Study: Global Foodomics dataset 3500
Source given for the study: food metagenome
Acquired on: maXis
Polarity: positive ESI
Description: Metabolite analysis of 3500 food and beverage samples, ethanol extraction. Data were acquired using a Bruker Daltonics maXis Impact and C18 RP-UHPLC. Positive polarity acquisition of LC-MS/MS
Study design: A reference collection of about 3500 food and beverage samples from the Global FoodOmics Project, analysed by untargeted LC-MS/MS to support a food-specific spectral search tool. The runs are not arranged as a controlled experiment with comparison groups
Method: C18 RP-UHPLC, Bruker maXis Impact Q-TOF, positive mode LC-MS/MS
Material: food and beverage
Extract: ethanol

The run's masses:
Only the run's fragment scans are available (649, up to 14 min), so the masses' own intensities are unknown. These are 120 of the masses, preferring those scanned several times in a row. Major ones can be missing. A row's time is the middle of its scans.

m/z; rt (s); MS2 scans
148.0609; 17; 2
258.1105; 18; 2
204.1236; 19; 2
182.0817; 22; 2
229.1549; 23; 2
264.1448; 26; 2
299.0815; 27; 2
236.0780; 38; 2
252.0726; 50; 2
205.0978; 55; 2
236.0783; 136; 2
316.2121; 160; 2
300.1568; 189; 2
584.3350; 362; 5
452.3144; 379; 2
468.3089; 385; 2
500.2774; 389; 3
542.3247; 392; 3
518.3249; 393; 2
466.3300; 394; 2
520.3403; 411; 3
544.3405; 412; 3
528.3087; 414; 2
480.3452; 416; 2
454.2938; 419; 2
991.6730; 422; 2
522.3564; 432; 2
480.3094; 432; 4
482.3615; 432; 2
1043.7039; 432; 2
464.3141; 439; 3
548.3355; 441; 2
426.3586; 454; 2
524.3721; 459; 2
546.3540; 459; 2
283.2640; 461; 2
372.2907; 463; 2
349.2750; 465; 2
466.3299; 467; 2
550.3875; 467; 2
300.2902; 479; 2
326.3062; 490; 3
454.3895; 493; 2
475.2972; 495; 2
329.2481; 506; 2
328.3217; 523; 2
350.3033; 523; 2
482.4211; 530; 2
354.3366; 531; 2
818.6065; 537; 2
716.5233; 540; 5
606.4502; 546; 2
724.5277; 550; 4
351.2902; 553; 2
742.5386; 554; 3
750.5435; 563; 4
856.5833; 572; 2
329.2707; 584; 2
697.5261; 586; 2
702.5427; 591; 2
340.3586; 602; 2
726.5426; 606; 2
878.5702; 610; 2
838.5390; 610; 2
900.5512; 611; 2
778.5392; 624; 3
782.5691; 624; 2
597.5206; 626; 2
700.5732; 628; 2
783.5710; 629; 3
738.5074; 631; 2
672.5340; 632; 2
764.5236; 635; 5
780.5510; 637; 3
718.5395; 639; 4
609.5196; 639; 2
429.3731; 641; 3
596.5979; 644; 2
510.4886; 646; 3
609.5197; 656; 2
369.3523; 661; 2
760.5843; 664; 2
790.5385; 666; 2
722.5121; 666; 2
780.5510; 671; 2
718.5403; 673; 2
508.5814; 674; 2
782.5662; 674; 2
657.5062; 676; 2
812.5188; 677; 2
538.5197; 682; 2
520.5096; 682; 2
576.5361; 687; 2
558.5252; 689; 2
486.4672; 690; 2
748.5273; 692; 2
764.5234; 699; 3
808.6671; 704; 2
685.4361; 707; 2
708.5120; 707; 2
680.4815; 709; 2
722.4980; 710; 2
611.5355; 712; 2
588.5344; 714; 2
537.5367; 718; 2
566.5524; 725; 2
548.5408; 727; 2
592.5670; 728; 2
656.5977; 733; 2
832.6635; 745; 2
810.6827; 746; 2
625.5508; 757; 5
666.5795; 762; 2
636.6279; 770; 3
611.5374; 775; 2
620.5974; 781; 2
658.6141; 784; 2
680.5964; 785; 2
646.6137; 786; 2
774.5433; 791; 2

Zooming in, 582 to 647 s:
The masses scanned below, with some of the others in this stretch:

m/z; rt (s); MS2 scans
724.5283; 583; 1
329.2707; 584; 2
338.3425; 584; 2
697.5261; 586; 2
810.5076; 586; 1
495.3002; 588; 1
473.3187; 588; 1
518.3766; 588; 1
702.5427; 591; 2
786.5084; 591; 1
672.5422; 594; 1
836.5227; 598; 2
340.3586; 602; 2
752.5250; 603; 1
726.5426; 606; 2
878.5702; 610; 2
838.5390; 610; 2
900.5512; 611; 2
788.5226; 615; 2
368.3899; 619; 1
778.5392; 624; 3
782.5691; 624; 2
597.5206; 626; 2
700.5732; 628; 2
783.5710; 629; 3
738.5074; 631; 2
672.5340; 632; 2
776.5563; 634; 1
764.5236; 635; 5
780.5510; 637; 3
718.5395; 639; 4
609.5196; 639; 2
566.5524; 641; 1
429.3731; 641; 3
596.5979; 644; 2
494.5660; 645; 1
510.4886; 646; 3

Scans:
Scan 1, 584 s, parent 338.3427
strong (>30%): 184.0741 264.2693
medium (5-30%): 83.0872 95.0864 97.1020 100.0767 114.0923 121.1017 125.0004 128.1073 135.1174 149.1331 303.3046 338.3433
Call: Low-mass fragments fit 135.1174 C10H15+, 121.1017 C9H13+, 114.0923 C6H12NO+, 100.0767 C5H10NO+, 97.1020 C7H13+, 95.0864 C7H11+. No confident formula. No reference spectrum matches.

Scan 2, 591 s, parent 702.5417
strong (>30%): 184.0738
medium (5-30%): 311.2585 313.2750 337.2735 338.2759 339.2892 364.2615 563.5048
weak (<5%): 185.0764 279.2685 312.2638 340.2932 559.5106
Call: Ion formula C39H77NO7P+; adduct and structure open. (p = 0.96).
Fragment ions:
563.5048 C36H67O4+
364.2615 C18H39NO4P+
313.2750 C19H37O3+
311.2585 C19H35O3+

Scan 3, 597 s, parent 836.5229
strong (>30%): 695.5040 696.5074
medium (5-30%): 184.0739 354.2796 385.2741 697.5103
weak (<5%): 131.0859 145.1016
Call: Ion formula C49H75NO8P+; adduct and structure open.

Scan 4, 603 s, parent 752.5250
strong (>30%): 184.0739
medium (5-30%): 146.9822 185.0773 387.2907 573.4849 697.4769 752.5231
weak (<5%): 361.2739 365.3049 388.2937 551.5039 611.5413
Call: Tentative composition C42H75NO8P+. This scan alone may not settle the call. (p = 0.65).
Fragment ions:
752.5231 C42H75NO8P+ (precursor)
611.5413 C41H71O3+
551.5039 C35H67O4+
387.2907 C25H39O3+

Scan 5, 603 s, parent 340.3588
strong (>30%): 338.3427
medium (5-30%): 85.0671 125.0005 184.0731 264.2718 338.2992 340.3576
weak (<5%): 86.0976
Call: Ion formula C22H46NO+; adduct and structure open. This scan alone may not settle the call.

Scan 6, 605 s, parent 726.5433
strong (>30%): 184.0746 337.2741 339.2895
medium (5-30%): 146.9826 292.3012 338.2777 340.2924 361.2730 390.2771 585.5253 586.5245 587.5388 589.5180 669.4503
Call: Ion formula C41H77NO7P+; adduct and structure open. This scan alone may not settle the call. (p = 0.96).
Fragment ions:
586.5245 C38H68NO3+
585.5253 C39H69O3+
390.2771 C20H41NO4P+
339.2895 C21H39O3+
337.2741 C21H37O3+
292.3012 C20H38N+

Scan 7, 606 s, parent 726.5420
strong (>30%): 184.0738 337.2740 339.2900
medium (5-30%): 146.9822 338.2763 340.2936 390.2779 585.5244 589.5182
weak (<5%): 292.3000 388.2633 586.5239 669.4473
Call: Ion formula C41H77NO7P+; adduct and structure open. (p = 0.99). Class: Glycerophospholipids.
Fragment ions:
585.5244 C39H69O3+
390.2779 C20H41NO4P+
339.2900 C21H39O3+
337.2740 C21H37O3+

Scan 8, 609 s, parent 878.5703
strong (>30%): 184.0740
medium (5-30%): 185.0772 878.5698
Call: Likely the lipid PC 44:12 (C52H80NO8P, [M+H]+). (p = 0.83)

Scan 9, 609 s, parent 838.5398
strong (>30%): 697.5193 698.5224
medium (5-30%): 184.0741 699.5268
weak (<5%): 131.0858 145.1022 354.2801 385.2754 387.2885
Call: Ion formula C49H77NO8P+; adduct and structure open.

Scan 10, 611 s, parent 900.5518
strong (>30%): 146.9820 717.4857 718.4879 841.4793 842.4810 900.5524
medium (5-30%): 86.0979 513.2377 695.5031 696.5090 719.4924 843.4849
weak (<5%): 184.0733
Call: Appears at about the same time as scan 8, and the two masses fit one molecule, C52H80NO8P, as [M+H]+ there and [M+Na]+ here. Likely the lipid PC 44:12 (C52H80NO8P, [M+Na]+). (p = 0.85).
Fragment ions:
900.5524 C52H80NNaO8P+ (precursor)
841.4793 C49H71NaO8P+ loss of C3H9N
146.9820 C2H5NaO4P+

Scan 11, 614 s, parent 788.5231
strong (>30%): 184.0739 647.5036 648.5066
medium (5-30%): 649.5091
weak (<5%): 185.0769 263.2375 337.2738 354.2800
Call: Ion formula C45H75NO8P+; adduct and structure open.

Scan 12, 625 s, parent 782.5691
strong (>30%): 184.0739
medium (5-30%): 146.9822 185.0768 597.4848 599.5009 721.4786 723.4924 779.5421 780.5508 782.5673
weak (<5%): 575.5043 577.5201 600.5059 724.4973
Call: Ion formula C42H82NNaO8P+; adduct and structure open. This scan alone may not settle the call. (p = 0.96).
Fragment ions:
782.5673 C42H82NNaO8P+ (precursor)
599.5009 C37H68NaO4+
146.9822 C2H5NaO4P+

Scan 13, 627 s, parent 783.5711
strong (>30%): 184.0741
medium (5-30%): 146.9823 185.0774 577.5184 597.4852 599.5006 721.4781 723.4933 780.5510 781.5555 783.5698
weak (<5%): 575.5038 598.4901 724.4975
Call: Ion formula C42H82NNaO8P+; adduct and structure open. What was isolated is the M+1 isotope of that ion. (p = 0.97)

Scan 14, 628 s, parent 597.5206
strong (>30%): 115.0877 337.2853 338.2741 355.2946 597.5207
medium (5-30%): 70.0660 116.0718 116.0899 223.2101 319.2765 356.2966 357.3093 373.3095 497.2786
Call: C35H69N2O5+; most likely C35H68N2O5 as [M+H]+. No structure assigned. (p = 0.97).
Fragment ions:
597.5207 C35H69N2O5+ (precursor)
337.2853 C20H37N2O2+
319.2765 C20H35N2O+
116.0718 C5H10NO2+
115.0877 C5H11N2O+
70.0660 C4H8N+
Possible structures for C35H68N2O5 [M+H]+ (probability):
CCCCCCCCCCCCC(CC(=O)NC(CCCN)C(=O)O)OC(=O)CCCCCCCCCCCC(C)C (in silico) 0.07
CC(C)CCCCCCCCCCCC(=O)OC(CCCCCCCCCC(C)C)CC(=O)NC(CCCN)C(=O)O (in silico) 0.05
not listed 0.88

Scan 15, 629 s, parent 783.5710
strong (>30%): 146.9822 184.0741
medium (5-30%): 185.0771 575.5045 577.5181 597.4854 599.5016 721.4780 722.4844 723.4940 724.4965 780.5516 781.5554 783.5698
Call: Ion formula C42H82NNaO8P+; adduct and structure open. What was isolated is the M+1 isotope of that ion. (p = 0.98)

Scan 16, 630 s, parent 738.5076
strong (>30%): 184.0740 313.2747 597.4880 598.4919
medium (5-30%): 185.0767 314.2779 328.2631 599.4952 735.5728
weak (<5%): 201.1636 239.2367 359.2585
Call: Ion formula C41H73NO8P+; adduct and structure open. (p = 0.99). Class: Glycerophospholipids.
Fragment ions:
313.2747 C19H37O3+

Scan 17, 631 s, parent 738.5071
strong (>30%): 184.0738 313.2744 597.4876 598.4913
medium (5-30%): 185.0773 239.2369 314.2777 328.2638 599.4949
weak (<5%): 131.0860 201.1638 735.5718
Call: Ion formula C41H73NO8P+; adduct and structure open. (p = 1.00).
Fragment ions:
328.2638 C22H34NO+
313.2744 C19H37O3+

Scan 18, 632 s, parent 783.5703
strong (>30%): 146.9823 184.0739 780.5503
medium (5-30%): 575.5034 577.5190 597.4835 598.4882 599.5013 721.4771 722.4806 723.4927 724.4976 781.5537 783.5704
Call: Ion formula C42H82NNaO8P+; adduct and structure open. What was isolated is the M+1 isotope of that ion. (p = 0.97)

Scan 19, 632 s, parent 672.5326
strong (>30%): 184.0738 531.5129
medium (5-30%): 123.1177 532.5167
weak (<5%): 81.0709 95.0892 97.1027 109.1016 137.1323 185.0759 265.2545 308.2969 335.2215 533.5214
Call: Precursor loses C2H8NO4P to 531.5129. Low-mass fragments fit 123.1177 C9H15+. No confident formula. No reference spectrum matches.

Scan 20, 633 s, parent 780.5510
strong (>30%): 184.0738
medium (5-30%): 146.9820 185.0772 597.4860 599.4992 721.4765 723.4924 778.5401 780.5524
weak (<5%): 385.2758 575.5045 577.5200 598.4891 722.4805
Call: Tentative composition C42H80NNaO8P+. (p = 0.62). Class: Glycerophospholipids.
Fragment ions:
780.5524 C42H80NNaO8P+ (precursor)
146.9820 C2H5NaO4P+

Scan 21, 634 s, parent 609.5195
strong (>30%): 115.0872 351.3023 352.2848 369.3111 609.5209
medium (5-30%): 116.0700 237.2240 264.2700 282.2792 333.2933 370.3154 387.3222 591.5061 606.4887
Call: Tentatively CCCCCCCCCC=CCCCCCCCC(=O)OC(CCCCC)CCCCCC(=O)NC(CCCN)C(=O)O or a related isomer (C36H68N2O5, [M+H]+). (p = 0.51). Class: Carboxylic acids and derivatives. This scan alone may not settle the call.
Fragment ions:
609.5209 C36H69N2O5+ (precursor)
387.3222 C21H43N2O4+
369.3111 C21H41N2O3+
352.2848 C21H38NO3+
351.3023 C21H39N2O2+
282.2792 C18H36NO+
264.2700 C18H34N+
115.0872 C5H11N2O+

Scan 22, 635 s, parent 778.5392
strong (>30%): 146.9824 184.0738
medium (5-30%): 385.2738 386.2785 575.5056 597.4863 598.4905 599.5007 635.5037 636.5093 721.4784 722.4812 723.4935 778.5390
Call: C44H77NO8P+; most likely C44H76NO8P as [M+H]+. No structure assigned. (p = 0.87).
Fragment ions:
778.5390 C44H77NO8P+ (precursor)
597.4863 C32H70O7P+
575.5056 C37H67O4+

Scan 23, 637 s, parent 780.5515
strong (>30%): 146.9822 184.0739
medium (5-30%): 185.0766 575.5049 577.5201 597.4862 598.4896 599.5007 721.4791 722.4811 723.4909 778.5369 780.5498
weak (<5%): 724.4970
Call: Tentative composition C42H80NNaO8P+. (p = 0.62).
Fragment ions:
780.5498 C42H80NNaO8P+ (precursor)
721.4791 C39H71NaO8P+ loss of C3H9N
146.9822 C2H5NaO4P+

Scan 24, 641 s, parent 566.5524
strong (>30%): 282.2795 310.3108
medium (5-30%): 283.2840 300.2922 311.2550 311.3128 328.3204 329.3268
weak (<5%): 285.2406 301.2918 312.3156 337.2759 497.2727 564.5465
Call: Tentative formulas, best first: C36H72NO3+, score 0.71. Top candidate: [M+H]+ of C36H71NO3. Under C36H72NO3+: assigned product ions: 310.3108 C20H40NO+, 300.2922 C18H38NO2+, 282.2795 C18H36NO+. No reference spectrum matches.

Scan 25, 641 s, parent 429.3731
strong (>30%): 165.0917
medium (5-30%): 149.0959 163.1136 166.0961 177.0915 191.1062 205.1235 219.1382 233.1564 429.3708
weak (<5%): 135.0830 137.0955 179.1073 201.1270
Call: C29H49O2+; most likely C29H48O2 as [M+H]+. No structure assigned. (p = 0.79). Class: Prenol lipids. This scan alone may not settle the call.
Fragment ions:
429.3708 C29H49O2+ (precursor)
219.1382 C14H19O2+
205.1235 C13H17O2+
177.0915 C11H13O2+
165.0917 C10H13O2+
149.0959 C10H13O+
Possible structures for C29H48O2 [M+H]+ (probability):
Cc1c(C)c2c(c(C)c1O)CCC(C)(C=CCC(C)CCCC(C)CCCC(C)C)O2 0.17
Cc1c(C)c2c(c(C)c1O)CCC(C)(CCCC(C)CCCC(C)CCC1CC1C)O2 0.05
C=C(C)C(CCC(C)CCCC(C)C)CCC1(C)CCc2c(C)c(O)c(C)c(C)c2O1 0.04
CCCCCCCCCCCCCC=CCC1(C)CCc2c(C)c(O)c(C)c(C)c2O1 0.03
not listed 0.71

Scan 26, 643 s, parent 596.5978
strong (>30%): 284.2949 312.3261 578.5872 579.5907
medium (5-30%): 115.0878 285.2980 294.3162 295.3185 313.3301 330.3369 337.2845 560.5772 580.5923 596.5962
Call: Tentatively the lipid Cer 38:0;O2 (C38H77NO3, [M+H]+). (p = 0.60).
Fragment ions:
596.5962 C38H78NO3+ (precursor)
578.5872 C38H76NO2+ loss of H2O
560.5772 C38H74NO+ loss of 2 H2O
330.3369 C20H44NO2+
312.3261 C20H42NO+
294.3162 C20H40N+
284.2949 C18H38NO+

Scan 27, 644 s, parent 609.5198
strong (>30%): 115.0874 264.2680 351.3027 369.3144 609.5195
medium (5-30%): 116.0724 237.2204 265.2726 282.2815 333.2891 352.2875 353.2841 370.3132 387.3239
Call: Tentative composition C36H69N2O5+. This scan alone may not settle the call. (p = 0.72).
Fragment ions:
609.5195 C36H69N2O5+ (precursor)
387.3239 C21H43N2O4+
369.3144 C21H41N2O3+
352.2875 C21H38NO3+
351.3027 C21H39N2O2+
282.2815 C18H36NO+
115.0874 C5H11N2O+

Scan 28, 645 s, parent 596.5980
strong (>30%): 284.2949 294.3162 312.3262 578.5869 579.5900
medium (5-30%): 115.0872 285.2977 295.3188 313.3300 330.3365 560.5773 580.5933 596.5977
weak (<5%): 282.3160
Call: Tentatively the lipid Cer 38:0;O2 (C38H77NO3, [M+H]+).

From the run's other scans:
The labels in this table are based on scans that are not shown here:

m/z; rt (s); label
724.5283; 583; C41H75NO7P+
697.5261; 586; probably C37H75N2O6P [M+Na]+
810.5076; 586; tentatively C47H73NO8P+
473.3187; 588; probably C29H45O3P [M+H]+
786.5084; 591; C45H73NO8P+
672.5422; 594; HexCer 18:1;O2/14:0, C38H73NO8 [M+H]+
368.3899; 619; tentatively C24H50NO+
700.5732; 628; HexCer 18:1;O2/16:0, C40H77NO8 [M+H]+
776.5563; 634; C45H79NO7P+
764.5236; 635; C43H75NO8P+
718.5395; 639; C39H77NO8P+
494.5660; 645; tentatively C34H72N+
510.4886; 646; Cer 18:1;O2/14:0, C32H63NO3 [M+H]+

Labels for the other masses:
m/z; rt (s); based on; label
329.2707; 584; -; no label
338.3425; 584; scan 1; no label
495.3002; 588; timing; probably [M+Na]+ of the molecule that gives 473.3187 (C29H45O3P)
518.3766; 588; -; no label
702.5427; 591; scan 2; C39H77NO7P+
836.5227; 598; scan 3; probably C49H75NO8P+
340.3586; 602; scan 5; probably C22H46NO+
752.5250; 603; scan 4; tentatively C42H75NO8P+
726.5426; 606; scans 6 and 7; probably C41H77NO7P+
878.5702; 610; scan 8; likely PC 44:12, C52H80NO8P [M+H]+
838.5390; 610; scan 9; probably C49H77NO8P+
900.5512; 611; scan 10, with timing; probably [M+Na]+ of the molecule that gives 878.5702 (likely PC 44:12)
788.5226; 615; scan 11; probably C45H75NO8P+
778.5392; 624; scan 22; probably C44H76NO8P [M+H]+
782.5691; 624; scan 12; probably C42H82NNaO8P+
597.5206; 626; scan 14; probably C35H68N2O5 [M+H]+
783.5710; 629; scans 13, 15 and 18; perhaps an isotope peak of C42H82NNaO8P+
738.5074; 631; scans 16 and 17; C41H73NO8P+
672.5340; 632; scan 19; no label
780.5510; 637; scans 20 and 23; tentatively C42H80NNaO8P+
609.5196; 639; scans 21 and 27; tentatively CCCCCCCCCC=CCCCCCCCC(=O)OC(CCCCC)CCCCCC(=O)NC(CCCN)C(=O)O or an isomer, C36H68N2O5 [M+H]+
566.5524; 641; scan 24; no label
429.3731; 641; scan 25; probably C29H48O2 [M+H]+
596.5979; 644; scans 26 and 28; tentatively Cer 38:0;O2, C38H77NO3 [M+H]+

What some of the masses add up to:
- At 588 s, 2 masses probably come from one molecule, C29H45O3P: 473.3187 [M+H]+ and 495.3002 [M+Na]+.
- At 610 s, 2 masses probably come from one molecule, likely PC 44:12 (C52H80NO8P): 878.5702 [M+H]+ and 900.5512 [M+Na]+.